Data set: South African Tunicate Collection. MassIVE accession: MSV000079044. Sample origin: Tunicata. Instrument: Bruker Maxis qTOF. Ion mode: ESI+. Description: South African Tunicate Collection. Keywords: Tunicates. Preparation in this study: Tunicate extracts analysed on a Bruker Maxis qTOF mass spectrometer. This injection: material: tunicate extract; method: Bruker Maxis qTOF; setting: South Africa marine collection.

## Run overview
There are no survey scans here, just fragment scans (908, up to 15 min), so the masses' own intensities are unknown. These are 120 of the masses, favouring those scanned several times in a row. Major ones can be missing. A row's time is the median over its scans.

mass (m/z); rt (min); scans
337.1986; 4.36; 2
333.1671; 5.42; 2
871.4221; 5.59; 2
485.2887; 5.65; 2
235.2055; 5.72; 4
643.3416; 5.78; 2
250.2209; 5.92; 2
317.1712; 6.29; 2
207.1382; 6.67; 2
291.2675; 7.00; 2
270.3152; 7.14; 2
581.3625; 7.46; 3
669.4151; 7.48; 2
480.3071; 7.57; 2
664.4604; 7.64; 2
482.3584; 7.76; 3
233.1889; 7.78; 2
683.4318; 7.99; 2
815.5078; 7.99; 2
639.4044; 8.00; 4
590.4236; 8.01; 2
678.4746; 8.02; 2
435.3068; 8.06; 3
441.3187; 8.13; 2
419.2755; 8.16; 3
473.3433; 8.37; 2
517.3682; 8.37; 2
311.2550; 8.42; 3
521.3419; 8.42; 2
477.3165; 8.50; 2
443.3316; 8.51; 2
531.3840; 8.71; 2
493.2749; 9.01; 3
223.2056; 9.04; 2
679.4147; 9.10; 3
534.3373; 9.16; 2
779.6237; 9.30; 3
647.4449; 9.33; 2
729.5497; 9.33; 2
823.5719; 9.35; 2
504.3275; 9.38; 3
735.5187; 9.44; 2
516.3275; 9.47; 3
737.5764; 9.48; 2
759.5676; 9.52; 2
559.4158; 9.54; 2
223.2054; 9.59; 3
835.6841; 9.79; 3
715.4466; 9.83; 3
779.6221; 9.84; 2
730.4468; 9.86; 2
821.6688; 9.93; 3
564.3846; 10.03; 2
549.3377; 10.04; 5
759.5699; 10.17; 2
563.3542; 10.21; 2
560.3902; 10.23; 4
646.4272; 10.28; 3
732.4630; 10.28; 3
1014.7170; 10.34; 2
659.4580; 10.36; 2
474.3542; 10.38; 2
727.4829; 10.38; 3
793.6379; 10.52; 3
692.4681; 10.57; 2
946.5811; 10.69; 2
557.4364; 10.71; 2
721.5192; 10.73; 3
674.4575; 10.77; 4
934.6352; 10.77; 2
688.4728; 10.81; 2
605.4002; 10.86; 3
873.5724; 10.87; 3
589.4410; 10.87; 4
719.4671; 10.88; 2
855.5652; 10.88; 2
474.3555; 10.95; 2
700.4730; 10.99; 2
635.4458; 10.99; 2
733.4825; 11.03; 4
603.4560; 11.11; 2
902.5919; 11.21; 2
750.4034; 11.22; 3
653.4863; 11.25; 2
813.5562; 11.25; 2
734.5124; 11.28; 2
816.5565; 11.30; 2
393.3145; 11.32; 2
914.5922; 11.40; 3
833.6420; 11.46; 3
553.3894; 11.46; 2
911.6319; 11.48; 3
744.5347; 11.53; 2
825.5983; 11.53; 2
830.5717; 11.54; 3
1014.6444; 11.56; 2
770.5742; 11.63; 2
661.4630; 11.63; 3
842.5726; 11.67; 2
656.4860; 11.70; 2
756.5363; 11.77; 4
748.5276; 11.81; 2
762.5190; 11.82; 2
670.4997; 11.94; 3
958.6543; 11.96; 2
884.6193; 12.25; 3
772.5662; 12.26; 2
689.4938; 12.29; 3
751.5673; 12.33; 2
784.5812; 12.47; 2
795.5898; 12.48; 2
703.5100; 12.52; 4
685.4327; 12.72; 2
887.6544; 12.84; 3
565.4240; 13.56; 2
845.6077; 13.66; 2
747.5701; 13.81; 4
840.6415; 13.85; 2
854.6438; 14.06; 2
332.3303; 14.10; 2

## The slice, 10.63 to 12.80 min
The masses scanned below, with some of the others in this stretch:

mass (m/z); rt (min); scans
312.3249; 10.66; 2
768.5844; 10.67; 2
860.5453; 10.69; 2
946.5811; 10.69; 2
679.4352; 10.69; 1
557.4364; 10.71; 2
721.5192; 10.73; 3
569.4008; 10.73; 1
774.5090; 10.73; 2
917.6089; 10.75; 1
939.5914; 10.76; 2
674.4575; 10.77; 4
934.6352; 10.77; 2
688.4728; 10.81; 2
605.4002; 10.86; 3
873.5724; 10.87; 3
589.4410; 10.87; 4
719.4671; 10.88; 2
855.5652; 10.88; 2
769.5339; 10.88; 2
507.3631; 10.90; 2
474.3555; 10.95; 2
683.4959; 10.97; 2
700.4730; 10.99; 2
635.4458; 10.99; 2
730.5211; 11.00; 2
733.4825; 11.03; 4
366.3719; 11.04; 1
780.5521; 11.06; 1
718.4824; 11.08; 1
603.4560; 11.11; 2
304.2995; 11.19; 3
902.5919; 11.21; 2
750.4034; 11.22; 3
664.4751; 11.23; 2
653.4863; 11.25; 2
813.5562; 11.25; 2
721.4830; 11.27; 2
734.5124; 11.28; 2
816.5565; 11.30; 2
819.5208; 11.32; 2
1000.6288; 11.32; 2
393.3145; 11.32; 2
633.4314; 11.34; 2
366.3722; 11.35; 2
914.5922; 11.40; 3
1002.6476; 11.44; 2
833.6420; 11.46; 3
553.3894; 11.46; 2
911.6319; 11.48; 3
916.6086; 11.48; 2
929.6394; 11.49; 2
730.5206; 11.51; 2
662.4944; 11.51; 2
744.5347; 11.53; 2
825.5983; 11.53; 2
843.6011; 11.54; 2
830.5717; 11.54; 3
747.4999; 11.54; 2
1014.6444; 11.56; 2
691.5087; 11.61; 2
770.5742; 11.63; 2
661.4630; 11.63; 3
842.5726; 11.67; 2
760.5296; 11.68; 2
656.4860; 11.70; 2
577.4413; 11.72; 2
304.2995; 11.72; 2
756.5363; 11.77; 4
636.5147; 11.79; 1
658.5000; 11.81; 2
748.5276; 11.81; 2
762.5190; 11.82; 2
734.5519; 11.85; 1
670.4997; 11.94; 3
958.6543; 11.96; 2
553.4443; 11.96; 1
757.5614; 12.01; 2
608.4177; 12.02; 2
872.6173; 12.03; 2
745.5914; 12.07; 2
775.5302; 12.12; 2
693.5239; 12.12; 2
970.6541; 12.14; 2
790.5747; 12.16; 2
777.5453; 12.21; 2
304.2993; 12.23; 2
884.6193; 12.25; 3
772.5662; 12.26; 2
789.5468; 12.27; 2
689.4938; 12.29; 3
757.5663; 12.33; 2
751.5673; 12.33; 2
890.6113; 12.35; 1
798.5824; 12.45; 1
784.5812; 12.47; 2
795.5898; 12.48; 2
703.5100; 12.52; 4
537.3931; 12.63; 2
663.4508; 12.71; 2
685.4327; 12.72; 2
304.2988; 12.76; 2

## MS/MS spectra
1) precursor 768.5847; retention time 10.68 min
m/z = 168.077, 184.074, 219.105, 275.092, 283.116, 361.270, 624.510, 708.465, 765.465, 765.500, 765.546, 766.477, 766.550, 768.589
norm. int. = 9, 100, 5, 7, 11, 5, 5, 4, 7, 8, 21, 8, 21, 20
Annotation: Tentative composition C44H83NO7P+. (p = 0.54).
Annotated peaks: 184.074 C5H15NO4P+; 624.510 C37H71NO4P+ loss of C7H12O3; 768.589 C44H83NO7P+ precursor

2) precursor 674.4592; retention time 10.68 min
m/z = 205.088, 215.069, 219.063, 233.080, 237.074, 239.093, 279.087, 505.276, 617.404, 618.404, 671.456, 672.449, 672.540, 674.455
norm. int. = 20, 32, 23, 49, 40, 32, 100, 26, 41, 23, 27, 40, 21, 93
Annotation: Formula candidates: C37H65NNaO8+ 0.10. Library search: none.

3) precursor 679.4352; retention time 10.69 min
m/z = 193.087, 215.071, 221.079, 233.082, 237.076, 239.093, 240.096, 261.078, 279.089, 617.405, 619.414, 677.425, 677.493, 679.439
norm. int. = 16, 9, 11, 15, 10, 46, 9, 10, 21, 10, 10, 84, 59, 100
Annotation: Neutral losses: C2H4O2 to 619.414. Formula: undetermined. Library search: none.

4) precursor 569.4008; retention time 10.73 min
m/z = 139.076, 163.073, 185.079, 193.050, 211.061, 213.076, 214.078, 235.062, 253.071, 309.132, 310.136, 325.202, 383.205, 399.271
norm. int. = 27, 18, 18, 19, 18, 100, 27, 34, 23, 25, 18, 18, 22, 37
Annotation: Tentative composition C32H57O8+. This ion alone may not settle the call. (p = 0.61).
Annotated peaks: 139.076 C8H11O2+; 193.050 C10H9O4+; 211.061 C10H11O5+; 213.076 C10H13O5+; 235.062 C12H11O5+; 253.071 C12H13O6+; 309.132 C16H21O6+; 325.202 C18H29O5+; 383.205 C20H31O7+ loss of C12H26O

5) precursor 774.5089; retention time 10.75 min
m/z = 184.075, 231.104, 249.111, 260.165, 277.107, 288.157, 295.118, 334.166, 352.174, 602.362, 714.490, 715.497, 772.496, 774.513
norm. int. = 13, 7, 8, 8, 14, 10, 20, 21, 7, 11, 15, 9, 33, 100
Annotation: Tentative composition C44H73NO8P+. This scan alone may not settle the call. (p = 0.67).
Annotated peaks: 249.111 C14H17O4+; 260.165 C16H22NO2+; 288.157 C10H27NO6P+; 334.166 C18H24NO5+; 602.362 C34H53NO6P+ loss of C10H20O2; 714.490 C42H69NO6P+ loss of C2H4O2; 774.513 C44H73NO8P+ precursor

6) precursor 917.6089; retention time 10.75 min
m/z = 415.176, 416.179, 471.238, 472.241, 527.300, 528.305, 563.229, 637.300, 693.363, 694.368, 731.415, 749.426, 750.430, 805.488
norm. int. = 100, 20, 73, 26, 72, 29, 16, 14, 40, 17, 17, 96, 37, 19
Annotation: Tentatively CC(C)(C)c1cc(CCC(=O)OCC(CO)(COC(=O)CCc2cc(C(C)(C)C)c(O)c(C(C)(C)C)c2)COC(=O)CCc2cc(C(C)(C)C)c(O)c(C(C)(C)C)c2)cc(C(C)(C)C)c1O (C56H84O10, [M+H]+). (p = 0.66).
Ranked candidates for C56H84O10 [M+H]+: CC(C)(C)c1cc(CCC(=O)OCC(CO)(COC(=O)CCc2cc(C(C)(C)C)c(O)c(C(C)(C)C)c2)COC(=O)CCc2cc(C(C)(C)C)c(O)c(C(C)(C)C)c2)cc(C(C)(C)C)c1O: 66%; other: 34%
Annotated peaks: 415.176 C23H27O7+; 471.238 C27H35O7+; 527.300 C31H43O7+; 563.229 C32H35O9+; 637.300 C36H45O10+; 693.363 C40H53O10+; 731.415 C44H59O9+ loss of C12H26O; 749.426 C44H61O10+ loss of C12H24; 805.488 C48H69O10+ loss of C8H16

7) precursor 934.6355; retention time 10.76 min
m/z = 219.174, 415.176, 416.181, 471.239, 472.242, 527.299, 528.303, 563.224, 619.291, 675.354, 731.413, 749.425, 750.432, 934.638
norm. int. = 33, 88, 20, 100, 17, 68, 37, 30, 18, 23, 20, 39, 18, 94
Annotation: Appears at about the same time as scan 6, and together they fit one molecule, C56H84O10, as [M+H]+ there and [M+NH4]+ here. Tentatively CC(C)(C)c1cc(CCC(=O)OCC(CO)(COC(=O)CCc2cc(C(C)(C)C)c(O)c(C(C)(C)C)c2)COC(=O)CCc2cc(C(C)(C)C)c(O)c(C(C)(C)C)c2)cc(C(C)(C)C)c1O or a related isomer (C56H84O10, [M+NH4]+). This ion alone may not settle the call. (p = 0.50).
Annotated peaks: 219.174 C15H23O+; 415.176 C23H27O7+; 471.239 C27H35O7+; 527.299 C31H43O7+; 749.425 C44H61O10+ loss of C12H27N; 934.638 C56H88NO10+ precursor

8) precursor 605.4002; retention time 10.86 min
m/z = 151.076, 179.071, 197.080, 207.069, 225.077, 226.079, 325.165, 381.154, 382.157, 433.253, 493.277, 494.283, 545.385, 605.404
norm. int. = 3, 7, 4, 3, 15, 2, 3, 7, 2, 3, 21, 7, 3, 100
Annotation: C33H58NaO8+; most likely C33H58O8 as [M+Na]+. No structure assigned. (p = 0.77).
Annotated peaks: 151.076 C9H11O2+; 179.071 C10H11O3+; 225.077 C11H13O5+; 381.154 C17H26NaO8+; 493.277 C25H42NaO8+ loss of C8H16; 605.404 C33H58NaO8+ precursor

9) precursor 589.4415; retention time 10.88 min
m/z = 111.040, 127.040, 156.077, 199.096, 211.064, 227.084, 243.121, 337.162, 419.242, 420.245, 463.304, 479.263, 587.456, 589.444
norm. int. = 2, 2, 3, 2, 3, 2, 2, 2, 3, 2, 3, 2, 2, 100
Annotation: Formula candidates: C31H61N2O8+ 0.09. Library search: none.

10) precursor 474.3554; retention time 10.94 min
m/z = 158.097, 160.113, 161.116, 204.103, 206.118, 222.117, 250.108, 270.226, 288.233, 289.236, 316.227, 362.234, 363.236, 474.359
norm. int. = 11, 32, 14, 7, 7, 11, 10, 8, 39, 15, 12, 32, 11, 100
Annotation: Tentative composition C29H48NO4+. (p = 0.81).
Annotated peaks: 158.097 C11H12N+; 160.113 C11H14N+; 204.103 C12H14NO2+; 206.118 C12H16NO2+; 250.108 C13H16NO4+; 288.233 C19H30NO+ loss of C10H18O3; 316.227 C20H30NO2+ loss of C9H18O2; 362.234 C21H32NO4+ loss of C8H16; 474.359 C29H48NO4+ precursor

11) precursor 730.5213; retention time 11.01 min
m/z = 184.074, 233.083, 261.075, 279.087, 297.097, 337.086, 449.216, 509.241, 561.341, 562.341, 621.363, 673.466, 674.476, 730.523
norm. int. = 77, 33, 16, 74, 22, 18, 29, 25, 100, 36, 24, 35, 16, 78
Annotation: Formula candidates: C43H72NO8+ 0.09. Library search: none.

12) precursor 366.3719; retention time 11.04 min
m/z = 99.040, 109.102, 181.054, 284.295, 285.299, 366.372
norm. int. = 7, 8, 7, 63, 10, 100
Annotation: Tentatively N-cyclohexyloctadecanamide, CCCCCCCCCCCCCCCCCC(=O)NC1CCCCC1 or a related isomer (C24H47NO, [M+H]+). This scan alone may not settle the call. (p = 0.69).
Annotated peaks: 109.102 C8H13+; 284.295 C18H38NO+ loss of C6H10; 366.372 C24H48NO+ precursor

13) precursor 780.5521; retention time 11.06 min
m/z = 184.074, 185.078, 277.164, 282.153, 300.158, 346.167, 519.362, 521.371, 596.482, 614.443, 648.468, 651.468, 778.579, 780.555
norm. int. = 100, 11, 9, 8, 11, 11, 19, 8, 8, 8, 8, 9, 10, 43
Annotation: phosphatidylcholine; PC 36:5; C44H78NO8P; [M+H]+.
Annotated peaks: 184.074 C5H15NO4P+; 346.167 C19H24NO5+; 519.362 C31H52O4P+; 780.555 C44H79NO8P+ precursor

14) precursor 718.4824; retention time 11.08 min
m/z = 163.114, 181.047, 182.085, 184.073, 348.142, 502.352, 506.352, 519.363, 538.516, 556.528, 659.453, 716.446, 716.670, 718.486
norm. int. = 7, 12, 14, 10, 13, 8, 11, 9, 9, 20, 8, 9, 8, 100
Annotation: Precursor ion composition C41H69NO7P+; no structure assigned.
Annotated peaks: 184.073 C5H15NO4P+; 519.363 C31H52O4P+ loss of C10H17NO3; 718.486 C41H69NO7P+ precursor

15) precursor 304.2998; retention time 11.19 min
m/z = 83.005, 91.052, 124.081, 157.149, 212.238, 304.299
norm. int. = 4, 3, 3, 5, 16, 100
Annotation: Tentatively Benzododecinium, CCCCCCCCCCCC[N+](C)(C)Cc1ccccc1 or a related isomer (C21H38N, [M]+).

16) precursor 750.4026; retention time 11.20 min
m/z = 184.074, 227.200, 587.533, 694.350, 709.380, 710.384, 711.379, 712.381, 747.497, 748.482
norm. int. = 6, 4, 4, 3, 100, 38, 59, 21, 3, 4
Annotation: Formula candidates: C46H56NO8+ 0.09. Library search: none.

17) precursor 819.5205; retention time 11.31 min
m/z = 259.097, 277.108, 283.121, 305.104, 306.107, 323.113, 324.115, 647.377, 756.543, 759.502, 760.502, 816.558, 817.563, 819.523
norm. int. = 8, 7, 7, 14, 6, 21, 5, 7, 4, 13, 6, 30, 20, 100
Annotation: C44H76NaO12+; most likely C44H76O12 as [M+Na]+. No structure assigned. (p = 0.76).
Annotated peaks: 277.108 C15H17O5+; 305.104 C16H17O6+; 647.377 C34H56NaO10+ loss of C10H20O2; 759.502 C42H72NaO10+ loss of C2H4O2; 819.523 C44H76NaO12+ precursor

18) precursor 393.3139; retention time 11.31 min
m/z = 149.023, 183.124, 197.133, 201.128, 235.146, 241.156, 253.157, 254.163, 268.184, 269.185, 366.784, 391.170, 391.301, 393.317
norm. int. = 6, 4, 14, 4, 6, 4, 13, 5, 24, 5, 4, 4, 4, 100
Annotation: Tentative composition C28H41O+. This scan alone may not settle the call. (p = 0.85).
Ranked candidates: 1alpha,25-dihydroxyvitamin D2, C=C1C(=CC=C2CCCC3(C)C2CCC3C(C)C=CC(C)C(C)(C)O)CC(O)CC1O as [M+H-2H2O]+: 8%; C=CC(=CCCC)C(C)=CC1CCC=C(C2=CC=CC(OC)CC2)C=C1CCC as [M+H]+: 5%; 1alpha,24S-Dihydroxyvitamin D2, C=C1C(=CC=C2CCCC3(C)C2CCC3C(C)C=CC(C)(O)C(C)C)CC(O)CC1O as [M+H-2H2O]+: 4%; other: 83%
Annotated peaks: 197.133 C15H17+ loss of C13H24O; 201.128 C14H17O+ loss of C14H24; 253.157 C18H21O+ loss of C10H20; 393.317 C28H41O+ precursor

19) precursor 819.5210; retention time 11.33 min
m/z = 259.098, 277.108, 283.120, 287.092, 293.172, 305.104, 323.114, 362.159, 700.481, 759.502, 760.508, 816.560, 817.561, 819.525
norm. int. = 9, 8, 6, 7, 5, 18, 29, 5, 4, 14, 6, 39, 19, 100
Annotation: C44H76NaO12+; most likely C44H76O12 as [M+Na]+. No structure assigned. (p = 0.77).
Annotated peaks: 259.098 C15H15O4+; 277.108 C15H17O5+; 283.120 C14H19O6+; 293.172 C15H26NaO4+; 305.104 C16H17O6+; 323.114 C16H19O7+; 759.502 C42H72NaO10+ loss of C2H4O2; 819.525 C44H76NaO12+ precursor

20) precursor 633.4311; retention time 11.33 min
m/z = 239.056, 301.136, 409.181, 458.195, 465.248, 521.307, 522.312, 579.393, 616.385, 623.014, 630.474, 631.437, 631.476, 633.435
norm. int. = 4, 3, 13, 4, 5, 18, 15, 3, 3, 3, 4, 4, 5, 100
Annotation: Tentative composition C35H62NaO8+. This scan alone may not settle the call.

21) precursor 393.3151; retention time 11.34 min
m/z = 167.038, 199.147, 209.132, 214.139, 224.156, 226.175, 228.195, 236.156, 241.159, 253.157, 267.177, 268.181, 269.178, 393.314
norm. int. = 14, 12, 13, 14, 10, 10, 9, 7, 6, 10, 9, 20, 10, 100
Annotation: Tentative composition C28H41O+.

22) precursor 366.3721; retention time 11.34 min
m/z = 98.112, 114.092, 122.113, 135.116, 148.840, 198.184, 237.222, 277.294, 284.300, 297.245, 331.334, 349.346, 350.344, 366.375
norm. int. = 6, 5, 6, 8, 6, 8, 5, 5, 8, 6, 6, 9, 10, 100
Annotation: Tentative composition C24H48NO+.

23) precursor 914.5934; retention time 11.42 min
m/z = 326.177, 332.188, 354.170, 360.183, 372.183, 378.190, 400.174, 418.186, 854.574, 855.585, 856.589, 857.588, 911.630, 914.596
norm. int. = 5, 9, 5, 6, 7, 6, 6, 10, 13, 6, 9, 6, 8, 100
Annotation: Neutral losses: C2H4O2 to 854.574. Formula: undetermined. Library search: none.

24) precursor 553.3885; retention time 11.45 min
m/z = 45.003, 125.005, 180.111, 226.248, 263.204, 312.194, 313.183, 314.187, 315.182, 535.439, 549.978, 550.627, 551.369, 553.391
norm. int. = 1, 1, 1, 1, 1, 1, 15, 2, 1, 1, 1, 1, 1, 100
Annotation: Tentatively CCCCCCCCCCCCOC(=O)CCSCCC(=O)OCCCCCCC(O)CCCCC or a related isomer (C30H58O5S, [M+Na]+). This ion alone may not settle the call. (p = 0.70).
Annotated peaks: 263.204 C14H31O2S+; 553.391 C30H58NaO5S+ precursor

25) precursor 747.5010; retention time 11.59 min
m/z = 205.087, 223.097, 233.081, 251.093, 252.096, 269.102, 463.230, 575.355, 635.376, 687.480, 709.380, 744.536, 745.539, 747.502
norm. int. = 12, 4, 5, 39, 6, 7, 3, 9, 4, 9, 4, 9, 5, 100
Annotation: Neutral losses: C2H4O2 to 687.480. Formula candidates: C43H71O10+ 0.14. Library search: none.

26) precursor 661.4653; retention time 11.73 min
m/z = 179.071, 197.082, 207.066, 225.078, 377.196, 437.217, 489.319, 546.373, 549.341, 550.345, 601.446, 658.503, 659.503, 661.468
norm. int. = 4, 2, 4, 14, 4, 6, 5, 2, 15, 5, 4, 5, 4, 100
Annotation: Tentative composition C37H66NaO8+. (p = 0.57).
Annotated peaks: 179.071 C10H11O3+; 197.082 C10H13O4+; 207.066 C11H11O4+; 225.078 C11H13O5+; 377.196 C19H30NaO6+; 437.217 C21H34NaO8+; 489.319 C27H46NaO6+ loss of C10H20O2; 549.341 C29H50NaO8+ loss of C8H16; 601.446 C35H62NaO6+ loss of C2H4O2; 661.468 C37H66NaO8+ precursor

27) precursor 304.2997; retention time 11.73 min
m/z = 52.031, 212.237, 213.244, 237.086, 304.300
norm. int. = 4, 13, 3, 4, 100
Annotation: Ion formula C21H38N+; adduct and structure open. (p = 1.00).
Annotated peaks: 212.237 C14H30N+ loss of C7H8; 304.300 C21H38N+ precursor

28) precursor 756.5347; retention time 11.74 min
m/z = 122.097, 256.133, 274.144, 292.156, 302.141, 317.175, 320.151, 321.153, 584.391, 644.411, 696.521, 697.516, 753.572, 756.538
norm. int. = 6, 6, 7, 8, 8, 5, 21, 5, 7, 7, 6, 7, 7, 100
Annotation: Fragments with one fitting formula: 122.097 C8H12N+. Formula: undetermined. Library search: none.

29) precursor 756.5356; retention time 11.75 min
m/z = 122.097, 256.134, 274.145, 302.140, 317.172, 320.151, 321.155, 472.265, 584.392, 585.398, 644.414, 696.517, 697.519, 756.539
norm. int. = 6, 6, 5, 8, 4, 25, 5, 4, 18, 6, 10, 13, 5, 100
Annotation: Neutral losses: C2H4O2 to 696.517. Fragments with one fitting formula: 122.097 C8H12N+. Formula: undetermined. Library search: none.

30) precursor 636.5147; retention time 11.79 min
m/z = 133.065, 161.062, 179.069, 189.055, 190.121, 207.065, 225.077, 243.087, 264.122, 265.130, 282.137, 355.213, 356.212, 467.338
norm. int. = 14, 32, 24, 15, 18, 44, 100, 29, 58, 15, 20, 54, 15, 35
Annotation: Formula: undetermined. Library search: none.

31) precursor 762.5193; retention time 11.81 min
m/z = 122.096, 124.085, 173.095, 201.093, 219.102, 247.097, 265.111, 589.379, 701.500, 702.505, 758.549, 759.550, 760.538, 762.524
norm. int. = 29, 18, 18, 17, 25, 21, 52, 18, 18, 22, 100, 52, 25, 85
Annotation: Fragments with one fitting formula: 122.096 C8H12N+. Formula: undetermined. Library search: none.

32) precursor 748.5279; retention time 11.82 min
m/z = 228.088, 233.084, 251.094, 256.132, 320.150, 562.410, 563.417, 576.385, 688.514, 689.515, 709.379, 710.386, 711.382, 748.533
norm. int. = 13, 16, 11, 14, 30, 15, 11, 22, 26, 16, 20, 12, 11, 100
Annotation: Formula candidates: C43H75NO7P+ 0.19. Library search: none.

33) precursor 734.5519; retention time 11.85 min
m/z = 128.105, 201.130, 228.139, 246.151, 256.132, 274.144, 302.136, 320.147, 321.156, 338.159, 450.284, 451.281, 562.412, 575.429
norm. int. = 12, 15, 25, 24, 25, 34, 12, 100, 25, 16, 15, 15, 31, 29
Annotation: Formula: undetermined. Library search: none.

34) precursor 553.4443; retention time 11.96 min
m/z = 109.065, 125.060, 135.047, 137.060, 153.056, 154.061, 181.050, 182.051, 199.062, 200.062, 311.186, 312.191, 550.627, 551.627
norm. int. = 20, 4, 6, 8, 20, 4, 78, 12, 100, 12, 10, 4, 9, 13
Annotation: C33H61O6+; most likely C33H60O6 as [M+H]+. No structure assigned. (p = 0.96).
Ranked candidates for C33H60O6 [M+H]+: tris(2-ethylhexyl) cyclohexane-1,2,4-tricarboxylate, CCCCC(CC)COC(=O)C1CCC(C(=O)OCC(CC)CCCC)C(C(=O)OCC(CC)CCCC)C1: 18%; tris(2-ethylhexyl) cyclohexane-1,2,3-tricarboxylate, CCCCC(CC)COC(=O)C1CCCC(C(=O)OCC(CC)CCCC)C1C(=O)OCC(CC)CCCC: 13%; trioctyl cyclohexane-1,3,5-tricarboxylate, CCCCCCCCOC(=O)C1CC(C(=O)OCCCCCCCC)CC(C(=O)OCCCCCCCC)C1: 6%; tris(2-ethylhexyl) cyclohexane-1,3,5-tricarboxylate, CCCCC(CC)COC(=O)C1CC(C(=O)OCC(CC)CCCC)CC(C(=O)OCC(CC)CCCC)C1: 4%; tris(6-methylheptyl) cyclohexane-1,3,5-tricarboxylate, CC(C)CCCCCOC(=O)C1CC(C(=O)OCCCCCC(C)C)CC(C(=O)OCCCCCC(C)C)C1: 3%; other: 56%
Annotated peaks: 109.065 C7H9O+; 137.060 C8H9O2+; 153.056 C8H9O3+; 181.050 C9H9O4+; 199.062 C9H11O5+; 311.186 C17H27O5+

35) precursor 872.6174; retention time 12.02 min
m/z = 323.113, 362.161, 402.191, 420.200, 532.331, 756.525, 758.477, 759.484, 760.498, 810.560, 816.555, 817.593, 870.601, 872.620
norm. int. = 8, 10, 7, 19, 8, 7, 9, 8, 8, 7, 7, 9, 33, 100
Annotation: Neutral losses: C4H8 to 816.555. Formula: undetermined. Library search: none.

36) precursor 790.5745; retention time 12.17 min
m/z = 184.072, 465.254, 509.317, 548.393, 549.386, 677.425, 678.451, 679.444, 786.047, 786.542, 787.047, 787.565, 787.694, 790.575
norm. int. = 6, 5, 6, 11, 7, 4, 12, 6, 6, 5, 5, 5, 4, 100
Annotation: Lipid: PC O-38:7 (C46H80NO7P, [M+H]+).
Annotated peaks: 678.451 C38H65NO7P+ loss of C8H16; 790.575 C46H81NO7P+ precursor

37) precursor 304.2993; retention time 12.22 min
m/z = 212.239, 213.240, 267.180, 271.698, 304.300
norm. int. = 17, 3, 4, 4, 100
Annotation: Ion formula C21H38N+; adduct and structure open. (p = 1.00).
Annotated peaks: 212.239 C14H30N+ loss of C7H8; 304.300 C21H38N+ precursor

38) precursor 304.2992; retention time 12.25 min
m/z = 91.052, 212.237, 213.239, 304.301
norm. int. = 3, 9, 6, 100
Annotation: [M]+ of C21H38N: Benzododecinium, CCCCCCCCCCCC[N+](C)(C)Cc1ccccc1, or an isomer much like it.

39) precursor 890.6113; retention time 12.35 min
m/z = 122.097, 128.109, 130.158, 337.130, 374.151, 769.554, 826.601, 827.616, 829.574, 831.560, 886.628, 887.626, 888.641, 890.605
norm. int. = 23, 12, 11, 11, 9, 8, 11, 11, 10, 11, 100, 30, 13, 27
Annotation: Neutral losses: CH2O2 + H2O to 826.601. Fragments with one fitting formula: 130.158 C8H20N+, 122.097 C8H12N+. Formula: undetermined. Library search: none.

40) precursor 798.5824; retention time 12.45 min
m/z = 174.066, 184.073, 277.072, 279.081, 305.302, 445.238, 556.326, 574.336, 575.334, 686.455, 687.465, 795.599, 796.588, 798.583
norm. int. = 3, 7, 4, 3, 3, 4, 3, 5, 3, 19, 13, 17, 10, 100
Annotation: Formula: undetermined. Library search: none.

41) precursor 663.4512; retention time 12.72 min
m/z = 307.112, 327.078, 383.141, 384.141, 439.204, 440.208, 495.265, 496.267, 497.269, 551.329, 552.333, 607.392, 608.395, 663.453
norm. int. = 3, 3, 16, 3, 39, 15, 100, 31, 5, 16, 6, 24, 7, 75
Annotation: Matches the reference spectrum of Tris(2,4-di-tert-butylphenyl)phosphate. Formula C42H63O4P, ion [M+H]+, structure CC(C)(C)c1ccc(OP(=O)(Oc2ccc(C(C)(C)C)cc2C(C)(C)C)Oc2ccc(C(C)(C)C)cc2C(C)(C)C)c(C(C)(C)C)c1.
Annotated peaks: 327.078 C18H16O4P+; 383.141 C22H24O4P+; 439.204 C26H32O4P+; 495.265 C30H40O4P+ loss of C12H24; 551.329 C34H48O4P+ loss of C8H16; 607.392 C38H56O4P+ loss of C4H8; 663.453 C42H64O4P+ precursor

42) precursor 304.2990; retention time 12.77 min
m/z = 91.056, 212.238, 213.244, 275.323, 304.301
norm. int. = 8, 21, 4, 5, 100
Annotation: [M]+ of C21H38N: Benzododecinium, CCCCCCCCCCCC[N+](C)(C)Cc1ccccc1, or an isomer much like it. (p = 0.96).
Annotated peaks: 212.238 C14H30N+ loss of C7H8; 304.301 C21H38N+ precursor

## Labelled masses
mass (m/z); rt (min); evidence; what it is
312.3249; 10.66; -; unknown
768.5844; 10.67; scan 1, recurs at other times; tentatively C44H83NO7P+ (perhaps background, or a peak's tail)
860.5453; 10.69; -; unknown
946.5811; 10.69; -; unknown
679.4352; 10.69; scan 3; unknown
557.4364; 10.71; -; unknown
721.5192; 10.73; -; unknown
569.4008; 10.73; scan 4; tentatively C32H57O8+
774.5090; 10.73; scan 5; tentatively C44H73NO8P+
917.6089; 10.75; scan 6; tentatively CC(C)(C)c1cc(CCC(=O)OCC(CO)(COC(=O)CCc2cc(C(C)(C)C)c(O)c(C(C)(C)C)c2)COC(=O)CCc2cc(C(C)(C)C)c(O)c(C(C)(C)C)c2)cc(C(C)(C)C)c1O, C56H84O10 [M+H]+, usually a lab contaminant
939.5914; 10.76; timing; probably [M+Na]+ of the molecule that gives 917.6089 (C56H84O10), usually a lab contaminant
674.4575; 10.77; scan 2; unknown
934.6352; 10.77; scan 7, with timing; probably [M+NH4]+ of the molecule that gives 917.6089 (C56H84O10), usually a lab contaminant
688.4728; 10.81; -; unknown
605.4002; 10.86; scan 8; probably C33H58O8 [M+Na]+
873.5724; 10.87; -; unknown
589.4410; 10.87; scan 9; unknown
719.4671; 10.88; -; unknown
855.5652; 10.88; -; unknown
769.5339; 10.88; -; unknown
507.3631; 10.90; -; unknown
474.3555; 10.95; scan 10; tentatively C29H48NO4+
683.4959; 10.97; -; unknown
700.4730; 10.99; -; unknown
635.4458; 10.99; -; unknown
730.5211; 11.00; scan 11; unknown
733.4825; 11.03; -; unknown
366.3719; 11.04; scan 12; tentatively N-cyclohexyloctadecanamide or an isomer, C24H47NO [M+H]+, usually a lab contaminant
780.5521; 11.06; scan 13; PC 36:5, C44H78NO8P [M+H]+
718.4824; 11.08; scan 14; C41H69NO7P+
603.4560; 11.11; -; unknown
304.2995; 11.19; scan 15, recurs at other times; tentatively Benzododecinium or an isomer, C21H38N [M]+, usually a lab contaminant (perhaps background, or a peak's tail)
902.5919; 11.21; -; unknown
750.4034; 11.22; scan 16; unknown
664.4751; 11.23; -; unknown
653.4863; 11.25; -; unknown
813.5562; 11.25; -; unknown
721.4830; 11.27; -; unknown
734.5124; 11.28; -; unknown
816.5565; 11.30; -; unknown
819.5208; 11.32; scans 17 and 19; probably C44H76O12 [M+Na]+
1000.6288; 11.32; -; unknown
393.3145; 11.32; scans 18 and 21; tentatively C28H41O+
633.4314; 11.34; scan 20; tentatively C35H62NaO8+
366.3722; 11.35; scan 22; tentatively C24H48NO+
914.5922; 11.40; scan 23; unknown
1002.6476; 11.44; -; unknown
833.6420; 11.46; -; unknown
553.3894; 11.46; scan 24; tentatively CCCCCCCCCCCCOC(=O)CCSCCC(=O)OCCCCCCC(O)CCCCC or an isomer, C30H58O5S [M+Na]+, usually a lab contaminant
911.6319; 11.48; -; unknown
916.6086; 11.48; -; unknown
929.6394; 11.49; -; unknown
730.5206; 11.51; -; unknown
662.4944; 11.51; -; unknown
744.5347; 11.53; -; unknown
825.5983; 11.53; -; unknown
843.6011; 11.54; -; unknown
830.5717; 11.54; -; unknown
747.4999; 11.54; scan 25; unknown
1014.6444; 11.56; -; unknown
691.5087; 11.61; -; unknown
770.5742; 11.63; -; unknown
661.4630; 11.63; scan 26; tentatively C37H66NaO8+
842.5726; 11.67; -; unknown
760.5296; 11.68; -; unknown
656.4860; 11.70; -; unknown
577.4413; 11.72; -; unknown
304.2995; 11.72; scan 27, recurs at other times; C21H38N+ (perhaps background, or a peak's tail)
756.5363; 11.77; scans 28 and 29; unknown
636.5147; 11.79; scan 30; unknown
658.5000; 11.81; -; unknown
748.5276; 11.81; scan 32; unknown
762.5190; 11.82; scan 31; unknown
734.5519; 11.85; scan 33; unknown
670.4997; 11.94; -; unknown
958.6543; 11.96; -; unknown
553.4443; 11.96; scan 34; probably C33H60O6 [M+H]+
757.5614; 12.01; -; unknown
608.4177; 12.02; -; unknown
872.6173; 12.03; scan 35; unknown
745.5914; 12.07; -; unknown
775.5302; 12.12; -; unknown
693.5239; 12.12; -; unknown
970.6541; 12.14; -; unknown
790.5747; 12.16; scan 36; PC O-38:7, C46H80NO7P [M+H]+
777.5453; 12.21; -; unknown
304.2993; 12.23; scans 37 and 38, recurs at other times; likely Benzododecinium or an isomer, C21H38N [M]+, usually a lab contaminant (perhaps background, or a peak's tail)
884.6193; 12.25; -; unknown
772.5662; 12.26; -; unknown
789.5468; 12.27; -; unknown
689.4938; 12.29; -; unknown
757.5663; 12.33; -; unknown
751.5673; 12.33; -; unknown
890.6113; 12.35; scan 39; unknown
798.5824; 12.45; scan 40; unknown
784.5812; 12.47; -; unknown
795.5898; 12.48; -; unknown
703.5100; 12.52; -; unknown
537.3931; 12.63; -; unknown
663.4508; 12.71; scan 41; putatively Tris(2,4-di-tert-butylphenyl)phosphate, C42H63O4P [M+H]+, usually a lab contaminant
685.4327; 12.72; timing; probably [M+Na]+ of the molecule that gives 663.4508 (putatively Tris(2,4-di-tert-butylphenyl)phosphate), usually a lab contaminant
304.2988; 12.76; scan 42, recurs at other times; Benzododecinium or an isomer, C21H38N [M]+, usually a lab contaminant (perhaps background, or a peak's tail)

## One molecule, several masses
- At 10.75 min, 3 masses probably come from one molecule, tentatively CC(C)(C)c1cc(CCC(=O)OCC(CO)(COC(=O)CCc2cc(C(C)(C)C)c(O)c(C(C)(C)C)c2)COC(=O)CCc2cc(C(C)(C)C)c(O)c(C(C)(C)C)c2)cc(C(C)(C)C)c1O (C56H84O10), usually a lab contaminant: 917.6089 [M+H]+, 939.5914 [M+Na]+ and 934.6352 [M+NH4]+.
- At 12.71 min, 2 masses probably come from one molecule, putatively Tris(2,4-di-tert-butylphenyl)phosphate (C42H63O4P), usually a lab contaminant: 663.4508 [M+H]+ and 685.4327 [M+Na]+.